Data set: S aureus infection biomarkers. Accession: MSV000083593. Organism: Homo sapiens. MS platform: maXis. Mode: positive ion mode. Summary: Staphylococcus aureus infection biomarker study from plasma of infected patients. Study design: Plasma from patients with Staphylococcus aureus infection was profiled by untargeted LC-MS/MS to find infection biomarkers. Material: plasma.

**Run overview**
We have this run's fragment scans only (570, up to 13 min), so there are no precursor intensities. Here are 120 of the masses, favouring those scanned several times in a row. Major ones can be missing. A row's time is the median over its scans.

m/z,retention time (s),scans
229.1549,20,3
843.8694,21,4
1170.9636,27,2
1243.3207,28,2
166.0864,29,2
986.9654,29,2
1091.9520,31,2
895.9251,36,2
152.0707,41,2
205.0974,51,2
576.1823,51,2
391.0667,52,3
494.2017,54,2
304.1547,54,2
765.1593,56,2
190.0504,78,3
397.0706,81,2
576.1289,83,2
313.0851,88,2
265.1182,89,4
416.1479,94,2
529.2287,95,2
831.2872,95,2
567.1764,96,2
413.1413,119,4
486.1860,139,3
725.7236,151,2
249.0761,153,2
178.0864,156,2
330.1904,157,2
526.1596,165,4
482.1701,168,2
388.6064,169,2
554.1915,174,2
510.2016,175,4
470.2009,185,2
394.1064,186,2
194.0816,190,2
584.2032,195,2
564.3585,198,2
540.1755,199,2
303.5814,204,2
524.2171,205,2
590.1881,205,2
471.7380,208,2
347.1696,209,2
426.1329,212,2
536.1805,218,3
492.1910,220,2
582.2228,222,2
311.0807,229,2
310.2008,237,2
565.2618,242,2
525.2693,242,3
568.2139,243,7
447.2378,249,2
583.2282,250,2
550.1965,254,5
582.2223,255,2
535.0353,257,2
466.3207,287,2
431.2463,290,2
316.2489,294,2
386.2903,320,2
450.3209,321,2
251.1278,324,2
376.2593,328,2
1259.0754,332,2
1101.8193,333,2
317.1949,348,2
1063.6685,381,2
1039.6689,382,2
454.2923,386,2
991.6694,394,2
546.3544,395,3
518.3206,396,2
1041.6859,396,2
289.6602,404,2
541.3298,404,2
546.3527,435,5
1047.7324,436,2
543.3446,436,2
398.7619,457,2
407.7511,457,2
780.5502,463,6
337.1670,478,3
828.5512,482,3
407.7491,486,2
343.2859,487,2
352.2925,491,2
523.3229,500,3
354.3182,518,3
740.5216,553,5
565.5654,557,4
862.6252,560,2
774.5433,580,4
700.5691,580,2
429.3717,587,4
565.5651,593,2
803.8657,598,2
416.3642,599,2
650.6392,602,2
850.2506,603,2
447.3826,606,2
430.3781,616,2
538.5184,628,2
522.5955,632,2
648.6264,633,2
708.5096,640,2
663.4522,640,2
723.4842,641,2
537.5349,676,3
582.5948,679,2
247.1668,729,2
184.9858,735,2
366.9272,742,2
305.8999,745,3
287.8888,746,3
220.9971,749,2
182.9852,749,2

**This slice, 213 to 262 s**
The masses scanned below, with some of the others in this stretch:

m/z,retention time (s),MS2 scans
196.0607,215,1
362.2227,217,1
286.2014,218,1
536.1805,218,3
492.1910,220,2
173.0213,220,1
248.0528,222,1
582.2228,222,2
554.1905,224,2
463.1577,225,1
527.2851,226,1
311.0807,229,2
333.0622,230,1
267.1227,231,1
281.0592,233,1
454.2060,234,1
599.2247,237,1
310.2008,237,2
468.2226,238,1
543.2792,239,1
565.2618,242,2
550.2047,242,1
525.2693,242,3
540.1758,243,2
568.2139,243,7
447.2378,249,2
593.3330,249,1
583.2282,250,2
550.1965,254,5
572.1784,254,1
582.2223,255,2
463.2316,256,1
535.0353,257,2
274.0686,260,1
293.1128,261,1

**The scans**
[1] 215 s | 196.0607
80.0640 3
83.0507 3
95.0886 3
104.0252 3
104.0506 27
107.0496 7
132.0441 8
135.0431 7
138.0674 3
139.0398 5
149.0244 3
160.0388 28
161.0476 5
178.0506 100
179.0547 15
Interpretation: C9H10NO4+; most likely C9H9NO4 as [M+H]+. No structure assigned.
Peaks:
107.0496 C7H7O+
132.0441 C8H6NO+
135.0431 C8H7O2+
139.0398 C7H7O3+
160.0388 C9H6NO2+
178.0506 C9H8NO3+
Structure candidates for C9H9NO4 [M+H]+, most likely first:
2-hydroxy-3H-isoquinoline-1,3,4-triol, OC1=c2ccccc2=C(O)N(O)C1O (0.06)
4,7,8-trihydroxy-3,4-dihydro-2H-isoquinolin-1-one, O=C1NCC(O)c2ccc(O)c(O)c21 (0.04)
something else (0.90)

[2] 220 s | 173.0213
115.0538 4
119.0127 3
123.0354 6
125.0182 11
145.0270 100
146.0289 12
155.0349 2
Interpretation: Tentative formulas, best first: C3H10O6P+, score 0.47. Losses from the precursor: CO to 145.0270, CH4S to 125.0182.

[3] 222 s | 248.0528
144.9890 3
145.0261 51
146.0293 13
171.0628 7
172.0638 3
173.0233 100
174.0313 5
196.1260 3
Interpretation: Tentative formulas, best first: C10H11NNaO5+, score 0.09.

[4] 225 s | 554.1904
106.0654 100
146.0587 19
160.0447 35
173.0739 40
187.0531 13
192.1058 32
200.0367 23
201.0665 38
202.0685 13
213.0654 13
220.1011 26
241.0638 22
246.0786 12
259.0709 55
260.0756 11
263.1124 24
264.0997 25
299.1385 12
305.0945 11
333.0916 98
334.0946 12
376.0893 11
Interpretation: The ion is C23H32N5O9S+. Another ion of the same compound would help confirm this.
Peaks:
106.0654 C7H8N+
146.0587 C7H6N4+•
173.0739 C7H13N2OS+
192.1058 C8H18NO2S+
220.1011 C9H18NO3S+
305.0945 C15H17N2O3S+
376.0893 C15H14N5O7+

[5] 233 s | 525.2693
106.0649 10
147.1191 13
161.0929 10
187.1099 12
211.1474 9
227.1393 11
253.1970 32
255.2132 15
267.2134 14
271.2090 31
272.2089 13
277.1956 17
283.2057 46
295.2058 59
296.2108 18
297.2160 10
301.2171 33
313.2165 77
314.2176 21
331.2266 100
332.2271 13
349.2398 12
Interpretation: C27H41O10+; most likely C27H40O10 as [M+H]+. No structure assigned. This scan alone may not settle the call.
Peaks:
211.1474 C16H19+
277.1956 C21H25+
283.2057 C20H27O+
295.2058 C21H27O+
301.2171 C20H29O2+
313.2165 C21H29O2+
331.2266 C21H31O3+
Structure candidates for C27H40O10 [M+H]+, most likely first:
CC12CC(=O)C3C(CCC4CC(O)CCC43C)C1CCC2C(=O)COC1OC(C(=O)O)C(O)C(O)C1O (0.06)
CC12CC(=O)C3C(CCC4CC(OC5OC(C(=O)O)C(O)C(O)C5O)CCC43C)C1CCC2C(=O)CO (0.06)
CC12CCC(=O)CC1CCC1C2CCC2(C)C1CCC2(O)C(=O)COC1OC(C(=O)O)C(O)C(O)C1O (in silico) (0.03)
something else (0.85)

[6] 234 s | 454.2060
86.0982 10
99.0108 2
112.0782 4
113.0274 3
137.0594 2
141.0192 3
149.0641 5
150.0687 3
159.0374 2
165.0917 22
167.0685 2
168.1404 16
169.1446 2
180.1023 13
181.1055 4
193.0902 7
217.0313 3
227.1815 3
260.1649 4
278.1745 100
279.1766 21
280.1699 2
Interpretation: C22H32NO9+; most likely C22H31NO9 as [M+H]+. No structure assigned. Class: Organooxygen compounds. This scan alone may not settle the call.
Peaks:
165.0917 C10H13O2+
180.1023 C10H14NO2+
260.1649 C16H22NO2+
278.1745 C16H24NO3+
Structure candidates for C22H31NO9 [M+H]+, most likely first:
O=C(O)C1OC(Oc2cc(CCCCC(=O)N3CCCCC3)ccc2O)C(O)C(O)C1O (in silico) (0.11)
O=C(O)C1OC(Oc2ccc(CCCCC(=O)N3CCCCC3)cc2O)C(O)C(O)C1O (in silico) (0.09)
something else (0.80)

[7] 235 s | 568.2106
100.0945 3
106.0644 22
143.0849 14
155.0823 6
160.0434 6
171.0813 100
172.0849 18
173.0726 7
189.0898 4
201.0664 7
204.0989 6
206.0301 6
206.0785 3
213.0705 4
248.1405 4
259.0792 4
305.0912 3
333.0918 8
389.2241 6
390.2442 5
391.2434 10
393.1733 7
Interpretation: [M+H]+ of C28H32F3NO8; a weak lead is CC(NCCCc1cccc(C(F)(F)F)c1)C1=CC(O)C(OC2OC(C(=O)O)C(O)C(O)C2O)c2ccccc21 or something close to it. This scan alone may not settle the call.
Peaks:
106.0644 C7H8N+
143.0849 C11H11+
189.0898 C10H12F3+
204.0989 C10H13F3N+
333.0918 C18H15F2O4+

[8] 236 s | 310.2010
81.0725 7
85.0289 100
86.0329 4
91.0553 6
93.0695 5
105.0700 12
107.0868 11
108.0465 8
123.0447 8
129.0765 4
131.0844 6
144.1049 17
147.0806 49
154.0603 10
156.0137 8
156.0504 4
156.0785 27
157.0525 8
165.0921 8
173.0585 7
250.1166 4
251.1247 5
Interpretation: The ion is C17H28NO4+. Class: Fatty Acyls.
Peaks:
85.0289 C4H5O2+
93.0695 C7H9+
105.0700 C8H9+
123.0447 C7H7O2+
147.0806 C10H11O+
165.0921 C10H13O2+

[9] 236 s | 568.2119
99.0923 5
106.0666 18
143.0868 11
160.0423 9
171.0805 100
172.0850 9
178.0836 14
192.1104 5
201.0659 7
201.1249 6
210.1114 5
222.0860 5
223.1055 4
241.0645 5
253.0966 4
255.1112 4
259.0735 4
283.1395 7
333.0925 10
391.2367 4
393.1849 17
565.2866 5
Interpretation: [M+H]+ of C28H32F3NO8; a weak lead is CC(NCCCc1cccc(C(F)(F)F)c1)C1=CC(O)C(OC2OC(C(=O)O)C(O)C(O)C2O)c2ccccc21 or something close to it. Class: Organooxygen compounds. This scan alone may not settle the call.
Peaks:
106.0666 C4H9FNO+
143.0868 C8H12FO+
160.0423 C3H8F2NO4+
171.0805 C12H11O+
178.0836 C8H11F3N+
259.0735 C16H10F3+
283.1395 C11H23O8+

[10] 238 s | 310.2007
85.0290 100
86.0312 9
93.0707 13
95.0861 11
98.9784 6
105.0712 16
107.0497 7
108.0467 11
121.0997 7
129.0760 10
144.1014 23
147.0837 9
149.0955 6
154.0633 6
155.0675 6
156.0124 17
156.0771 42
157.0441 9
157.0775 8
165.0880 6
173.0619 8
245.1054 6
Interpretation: The ion is C17H28NO4+. This scan alone may not settle the call.
Peaks:
85.0290 C4H5O2+
93.0707 C7H9+
95.0861 C7H11+
107.0497 C7H7O+
144.1014 C7H14NO2+
149.0955 C10H13O+

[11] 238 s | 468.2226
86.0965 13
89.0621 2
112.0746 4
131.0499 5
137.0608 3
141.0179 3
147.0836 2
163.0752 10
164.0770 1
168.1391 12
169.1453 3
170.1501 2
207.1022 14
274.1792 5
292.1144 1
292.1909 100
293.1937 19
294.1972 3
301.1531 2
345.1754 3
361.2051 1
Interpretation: C23H34NO9+; most likely C23H33NO9 as [M+H]+. No structure assigned.
Peaks:
86.0965 C5H12N+
131.0499 C9H7O+
163.0752 C10H11O2+
168.1391 C10H18NO+
207.1022 C12H15O3+
274.1792 C17H24NO2+
292.1909 C17H26NO3+
Structure candidates for C23H33NO9 [M+H]+, most likely first:
COc1cc(CCCCC(=O)N2CCCCC2)ccc1OC1OC(C(=O)O)C(O)C(O)C1O (in silico) (0.20)
something else (0.80)

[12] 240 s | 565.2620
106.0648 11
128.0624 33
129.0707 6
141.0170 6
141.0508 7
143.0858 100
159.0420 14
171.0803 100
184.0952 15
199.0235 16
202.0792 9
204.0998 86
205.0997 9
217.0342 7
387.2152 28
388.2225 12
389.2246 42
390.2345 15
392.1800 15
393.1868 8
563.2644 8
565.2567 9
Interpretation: Best ion formula, uncertain: C27H42NaO11+. This scan alone may not settle the call.
Peaks:
128.0624 C10H8+•
129.0707 C10H9+
143.0858 C11H11+
159.0420 C8H8NaO2+
171.0803 C12H11O+
199.0235 C8H7O6+
217.0342 C8H9O7+
392.1800 C19H29NaO7+•
393.1868 C19H30NaO7+
565.2567 C27H42NaO11+ (precursor)

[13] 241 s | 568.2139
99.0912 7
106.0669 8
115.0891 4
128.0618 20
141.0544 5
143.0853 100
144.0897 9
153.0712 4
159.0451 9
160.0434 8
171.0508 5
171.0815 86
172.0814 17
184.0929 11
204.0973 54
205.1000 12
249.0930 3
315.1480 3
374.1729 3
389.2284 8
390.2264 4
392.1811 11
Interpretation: [M+H]+ of C28H32F3NO8; probably CC(NCCCc1cccc(C(F)(F)F)c1)C1=CC(O)C(OC2OC(C(=O)O)C(O)C(O)C2O)c2ccccc21 or a near isomer. Class: Organooxygen compounds.
Peaks:
106.0669 C4H9FNO+
128.0618 C10H8+•
141.0544 C7H9O3+
143.0853 C11H11+
171.0508 C4H11O7+
184.0929 C10H12F2N+

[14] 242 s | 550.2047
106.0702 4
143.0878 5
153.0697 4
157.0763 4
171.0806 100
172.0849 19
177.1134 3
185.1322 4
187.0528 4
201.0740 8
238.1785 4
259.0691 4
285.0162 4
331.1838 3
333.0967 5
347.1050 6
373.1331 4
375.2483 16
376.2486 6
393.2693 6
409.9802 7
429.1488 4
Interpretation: The ion is C28H31F3NO7+. Another ion of the same compound would help confirm this.
Peaks:
153.0697 C12H9+
185.1322 C14H17+
201.0740 C7H12F3O3+
238.1785 C12H23F3N+
333.0967 C17H17O7+

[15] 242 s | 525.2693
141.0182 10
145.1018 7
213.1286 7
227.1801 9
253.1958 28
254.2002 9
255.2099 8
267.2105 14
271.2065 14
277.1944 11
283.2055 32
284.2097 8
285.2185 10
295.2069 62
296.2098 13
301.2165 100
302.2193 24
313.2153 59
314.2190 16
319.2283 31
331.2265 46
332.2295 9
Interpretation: C27H41O10+; most likely C27H40O10 as [M+H]+. No structure assigned. Class: Steroids and steroid derivatives.
Peaks:
141.0182 C6H5O4+
145.1018 C11H13+
213.1286 C15H17O+
227.1801 C17H23+
253.1958 C19H25+
255.2099 C19H27+
267.2105 C20H27+
271.2065 C19H27O+
277.1944 C21H25+
283.2055 C20H27O+
295.2069 C21H27O+
301.2165 C20H29O2+
313.2153 C21H29O2+
319.2283 C20H31O3+
331.2265 C21H31O3+
Structure candidates for C27H40O10 [M+H]+, most likely first:
CC12CC(=O)C3C(CCC4CC(O)CCC43C)C1CCC2C(=O)COC1OC(C(=O)O)C(O)C(O)C1O (0.08)
CC12CC(=O)C3C(CCC4CC(OC5OC(C(=O)O)C(O)C(O)C5O)CCC43C)C1CCC2C(=O)CO (0.07)
CC12CCC(=O)CC1CCC1C2CCC2(C)C1CCC2(O)C(=O)COC1OC(C(=O)O)C(O)C(O)C1O (in silico) (0.03)
something else (0.82)

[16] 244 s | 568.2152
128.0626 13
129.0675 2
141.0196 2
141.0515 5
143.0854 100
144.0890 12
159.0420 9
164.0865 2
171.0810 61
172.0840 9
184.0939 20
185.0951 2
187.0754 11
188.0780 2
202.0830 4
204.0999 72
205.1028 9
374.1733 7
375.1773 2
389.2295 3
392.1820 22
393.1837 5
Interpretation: [M+H]+ of C28H32F3NO8; probably CC(NCCCc1cccc(C(F)(F)F)c1)C1=CC(O)C(OC2OC(C(=O)O)C(O)C(O)C2O)c2ccccc21 or a near isomer. Class: Organooxygen compounds.
Peaks:
143.0854 C11H11+
159.0420 C8H6F3+
204.0999 C10H13F3N+

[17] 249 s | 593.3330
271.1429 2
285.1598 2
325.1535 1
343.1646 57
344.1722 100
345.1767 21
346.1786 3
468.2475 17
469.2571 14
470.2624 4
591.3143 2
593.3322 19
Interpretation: C33H45N4O6+; most likely C33H44N4O6 as [M+H]+. No structure assigned. Class: Tetrapyrroles and derivatives.
Peaks:
343.1646 C19H23N2O4+
344.1722 C19H24N2O4+•
468.2475 C26H34N3O5+
469.2571 C28H37O6+
593.3322 C33H45N4O6+ (precursor)
Structure candidates for C33H44N4O6 [M+H]+, most likely first:
CCC1=C(C)C(Cc2[nH]c(C=C3N=C(CC4NC(=O)C(C)C4CC)C(C)=C3CCC(=O)O)c(CCC(=O)O)c2C)NC1=O (in silico) (0.16)
something else (0.84)

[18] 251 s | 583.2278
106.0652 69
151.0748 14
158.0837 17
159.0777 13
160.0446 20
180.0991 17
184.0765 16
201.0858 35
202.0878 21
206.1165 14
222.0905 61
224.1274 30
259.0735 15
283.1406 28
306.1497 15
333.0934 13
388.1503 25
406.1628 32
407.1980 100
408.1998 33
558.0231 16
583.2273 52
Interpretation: [M+H]+ of C30H34N2O10; probably COc1ccccc1OCCNCC(COc1cccc2[nH]c3ccccc3c12)OC1OC(C(=O)O)C(O)C(O)C1O or a near isomer.
Peaks:
106.0652 C7H8N+
151.0748 C9H11O2+
158.0837 C10H10N2+•
184.0765 C12H10NO+
201.0858 C8H13N2O4+
206.1165 C12H16NO2+
222.0905 C15H12NO+
224.1274 C12H18NO3+
283.1406 C11H23O8+
306.1497 C20H20NO2+
333.0934 C12H17N2O9+
388.1503 C21H24O7+•
407.1980 C24H27N2O4+
583.2273 C30H35N2O10+ (precursor)
Structure candidates for C30H34N2O10 [M+H]+, most likely first:
COc1ccccc1OCCNCC(COc1cccc2[nH]c3ccccc3c12)OC1OC(C(=O)O)C(O)C(O)C1O (0.47)
COc1ccccc1OCCN(CC(O)COc1cccc2[nH]c3ccccc3c12)C1OC(C(=O)O)C(O)C(O)C1O (0.09)
COc1ccccc1OCCNCC(O)COc1cccc2c1c1ccccc1n2C1OC(C(=O)O)C(O)C(O)C1O (in silico) (0.04)
something else (0.40)

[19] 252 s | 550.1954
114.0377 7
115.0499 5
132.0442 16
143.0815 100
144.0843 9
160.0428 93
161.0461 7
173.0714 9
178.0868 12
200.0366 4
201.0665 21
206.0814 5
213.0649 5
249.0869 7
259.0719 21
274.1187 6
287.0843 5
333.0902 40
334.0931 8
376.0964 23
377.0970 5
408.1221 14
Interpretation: [M+H]+ of C24H31N5O8S; a weak lead is CCN1CCN(C(=O)NC(C(=O)NC(C(=O)OC)C2NC(C(=O)O)C(C)(C)S2)c2ccccc2)C(=O)C1=O or something close to it. Class: Carboxylic acids and derivatives.
Peaks:
114.0377 C5H8NS+
115.0499 C4H7N2O2+
132.0442 C8H6NO+
143.0815 C6H11N2O2+
160.0428 C6H10NO2S+
173.0714 C10H9N2O+
178.0868 C10H12NO2+
206.0814 C11H12NO3+
249.0869 C12H13N2O4+
333.0902 C16H17N2O4S+
376.0964 C17H18N3O5S+
408.1221 C18H22N3O6S+

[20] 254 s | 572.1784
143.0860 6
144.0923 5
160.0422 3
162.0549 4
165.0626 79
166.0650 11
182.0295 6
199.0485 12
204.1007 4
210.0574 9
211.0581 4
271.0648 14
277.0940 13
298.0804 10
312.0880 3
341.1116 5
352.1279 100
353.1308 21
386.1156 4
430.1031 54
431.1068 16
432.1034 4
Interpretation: Elutes with scan 19, and the two masses fit one molecule, C24H31N5O8S, as [M+H]+ there and [M+Na]+ here. [M+Na]+ of C24H31N5O8S; a weak lead is CCN1CCN(C(=O)NC(C(=O)NC(C(=O)OC)C2NC(C(=O)O)C(C)(C)S2)c2ccccc2)C(=O)C1=O or something close to it.
Peaks:
143.0860 C11H11+
210.0574 C10H12NO2S+

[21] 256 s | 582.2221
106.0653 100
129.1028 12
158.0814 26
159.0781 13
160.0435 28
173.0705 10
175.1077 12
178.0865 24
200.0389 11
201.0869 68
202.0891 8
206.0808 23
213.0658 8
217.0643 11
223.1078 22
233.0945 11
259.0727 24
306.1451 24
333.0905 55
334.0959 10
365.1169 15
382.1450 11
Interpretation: Best ion formula, uncertain: C25H36N5O9S+.
Peaks:
106.0653 C7H8N+
129.1028 C6H13N2O+
158.0814 C7H12NO3+
160.0435 C6H10NO2S+
173.0705 C10H9N2O+
175.1077 C7H15N2O3+
178.0865 C10H12NO2+
201.0869 C8H13N2O4+
206.0808 C11H12NO3+
223.1078 C11H15N2O3+
233.0945 C9H17N2O3S+
259.0727 C13H11N2O4+
306.1451 C15H20N3O4+
333.0905 C16H17N2O4S+
365.1169 C17H21N2O5S+

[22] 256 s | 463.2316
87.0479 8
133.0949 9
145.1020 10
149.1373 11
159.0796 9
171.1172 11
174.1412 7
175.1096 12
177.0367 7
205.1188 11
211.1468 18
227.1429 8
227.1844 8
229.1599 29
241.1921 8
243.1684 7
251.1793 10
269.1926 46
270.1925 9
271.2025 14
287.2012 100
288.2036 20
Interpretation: C25H35O8+; most likely C25H34O8 as [M+H]+. No structure assigned.
Peaks:
145.1020 C11H13+
159.0796 C11H11O+
171.1172 C13H15+
211.1468 C16H19+
227.1429 C16H19O+
229.1599 C16H21O+
251.1793 C19H23+
287.2012 C19H27O2+
Structure candidates for C25H34O8 [M+H]+, most likely first:
CC12CCC3C(CC=C4C=C(OC5OC(C(=O)O)C(O)C(O)C5O)CCC43C)C1CCC2=O (0.34)
6-dehydrotestosterone 17-glucosiduronic acid, CC12CCC(=O)C=C1C=CC1C2CCC2(C)C(OC3OC(C(=O)O)C(O)C(O)C3O)CCC12 (0.13)
something else (0.53)

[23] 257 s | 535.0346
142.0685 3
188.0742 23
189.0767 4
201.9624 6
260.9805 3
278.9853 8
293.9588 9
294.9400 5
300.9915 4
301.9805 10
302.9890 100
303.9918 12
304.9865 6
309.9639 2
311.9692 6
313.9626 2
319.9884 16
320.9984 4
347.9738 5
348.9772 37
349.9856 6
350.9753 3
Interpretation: Tentative formulas, best first: C14H21N2O16P2+, score 0.09.

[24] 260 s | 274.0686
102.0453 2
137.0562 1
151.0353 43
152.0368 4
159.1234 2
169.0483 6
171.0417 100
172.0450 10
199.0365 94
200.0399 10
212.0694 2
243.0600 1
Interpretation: The ion is C12H11F3NO3+.
Peaks:
151.0353 C9H5F2+
171.0417 C9H6F3+
199.0365 C10H6F3O+

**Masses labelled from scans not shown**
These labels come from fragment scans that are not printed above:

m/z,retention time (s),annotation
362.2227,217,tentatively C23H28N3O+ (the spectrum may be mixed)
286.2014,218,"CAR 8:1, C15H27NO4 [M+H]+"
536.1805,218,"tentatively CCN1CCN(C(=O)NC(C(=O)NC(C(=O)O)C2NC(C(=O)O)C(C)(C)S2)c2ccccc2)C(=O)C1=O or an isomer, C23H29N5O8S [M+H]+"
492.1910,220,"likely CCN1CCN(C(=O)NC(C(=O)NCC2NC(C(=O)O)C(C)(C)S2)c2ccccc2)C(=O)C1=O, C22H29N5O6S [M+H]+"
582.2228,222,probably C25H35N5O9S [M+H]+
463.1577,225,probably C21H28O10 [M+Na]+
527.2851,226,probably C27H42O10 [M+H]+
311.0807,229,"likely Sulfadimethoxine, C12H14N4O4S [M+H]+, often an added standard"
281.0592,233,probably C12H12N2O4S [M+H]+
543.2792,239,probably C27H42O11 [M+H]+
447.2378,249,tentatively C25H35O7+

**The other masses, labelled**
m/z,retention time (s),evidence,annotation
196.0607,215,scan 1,probably C9H9NO4 [M+H]+
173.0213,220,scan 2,unknown
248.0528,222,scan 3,unknown
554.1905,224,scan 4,probably C23H32N5O9S+
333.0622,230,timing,"probably [M+Na]+ of the molecule that gives 311.0807 (likely Sulfadimethoxine), often an added standard"
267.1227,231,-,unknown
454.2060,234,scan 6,probably C22H31NO9 [M+H]+
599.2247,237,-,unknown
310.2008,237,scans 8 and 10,C17H28NO4+
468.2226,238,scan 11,probably C23H33NO9 [M+H]+
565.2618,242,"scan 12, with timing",probably [M+Na]+ of the molecule that gives 543.2792 (C27H42O11)
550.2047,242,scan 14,probably C28H31F3NO7+
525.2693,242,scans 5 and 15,probably C27H40O10 [M+H]+
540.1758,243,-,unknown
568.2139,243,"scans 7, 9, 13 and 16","likely CC(NCCCc1cccc(C(F)(F)F)c1)C1=CC(O)C(OC2OC(C(=O)O)C(O)C(O)C2O)c2ccccc21 or an isomer, C28H32F3NO8 [M+H]+"
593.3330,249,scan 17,probably C33H44N4O6 [M+H]+
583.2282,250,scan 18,"likely COc1ccccc1OCCNCC(COc1cccc2[nH]c3ccccc3c12)OC1OC(C(=O)O)C(O)C(O)C1O or an isomer, C30H34N2O10 [M+H]+"
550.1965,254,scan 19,"tentatively CCN1CCN(C(=O)NC(C(=O)NC(C(=O)OC)C2NC(C(=O)O)C(C)(C)S2)c2ccccc2)C(=O)C1=O or an isomer, C24H31N5O8S [M+H]+"
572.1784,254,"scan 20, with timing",probably [M+Na]+ of the molecule that gives 550.1965 (C24H31N5O8S)
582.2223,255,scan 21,tentatively C25H36N5O9S+
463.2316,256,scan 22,probably C25H34O8 [M+H]+
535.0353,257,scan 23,unknown
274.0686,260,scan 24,C12H11F3NO3+
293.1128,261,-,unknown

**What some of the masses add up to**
- At 229 s, 2 masses probably come from one molecule, likely Sulfadimethoxine (C12H14N4O4S), often an added standard: 311.0807 [M+H]+ and 333.0622 [M+Na]+.
- At 239 s, 2 masses probably come from one molecule, C27H42O11: 543.2792 [M+H]+ and 565.2618 [M+Na]+.
- At 254 s, 2 masses probably come from one molecule, tentatively CCN1CCN(C(=O)NC(C(=O)NC(C(=O)OC)C2NC(C(=O)O)C(C)(C)S2)c2ccccc2)C(=O)C1=O or an isomer (C24H31N5O8S): 550.1965 [M+H]+ and 572.1784 [M+Na]+.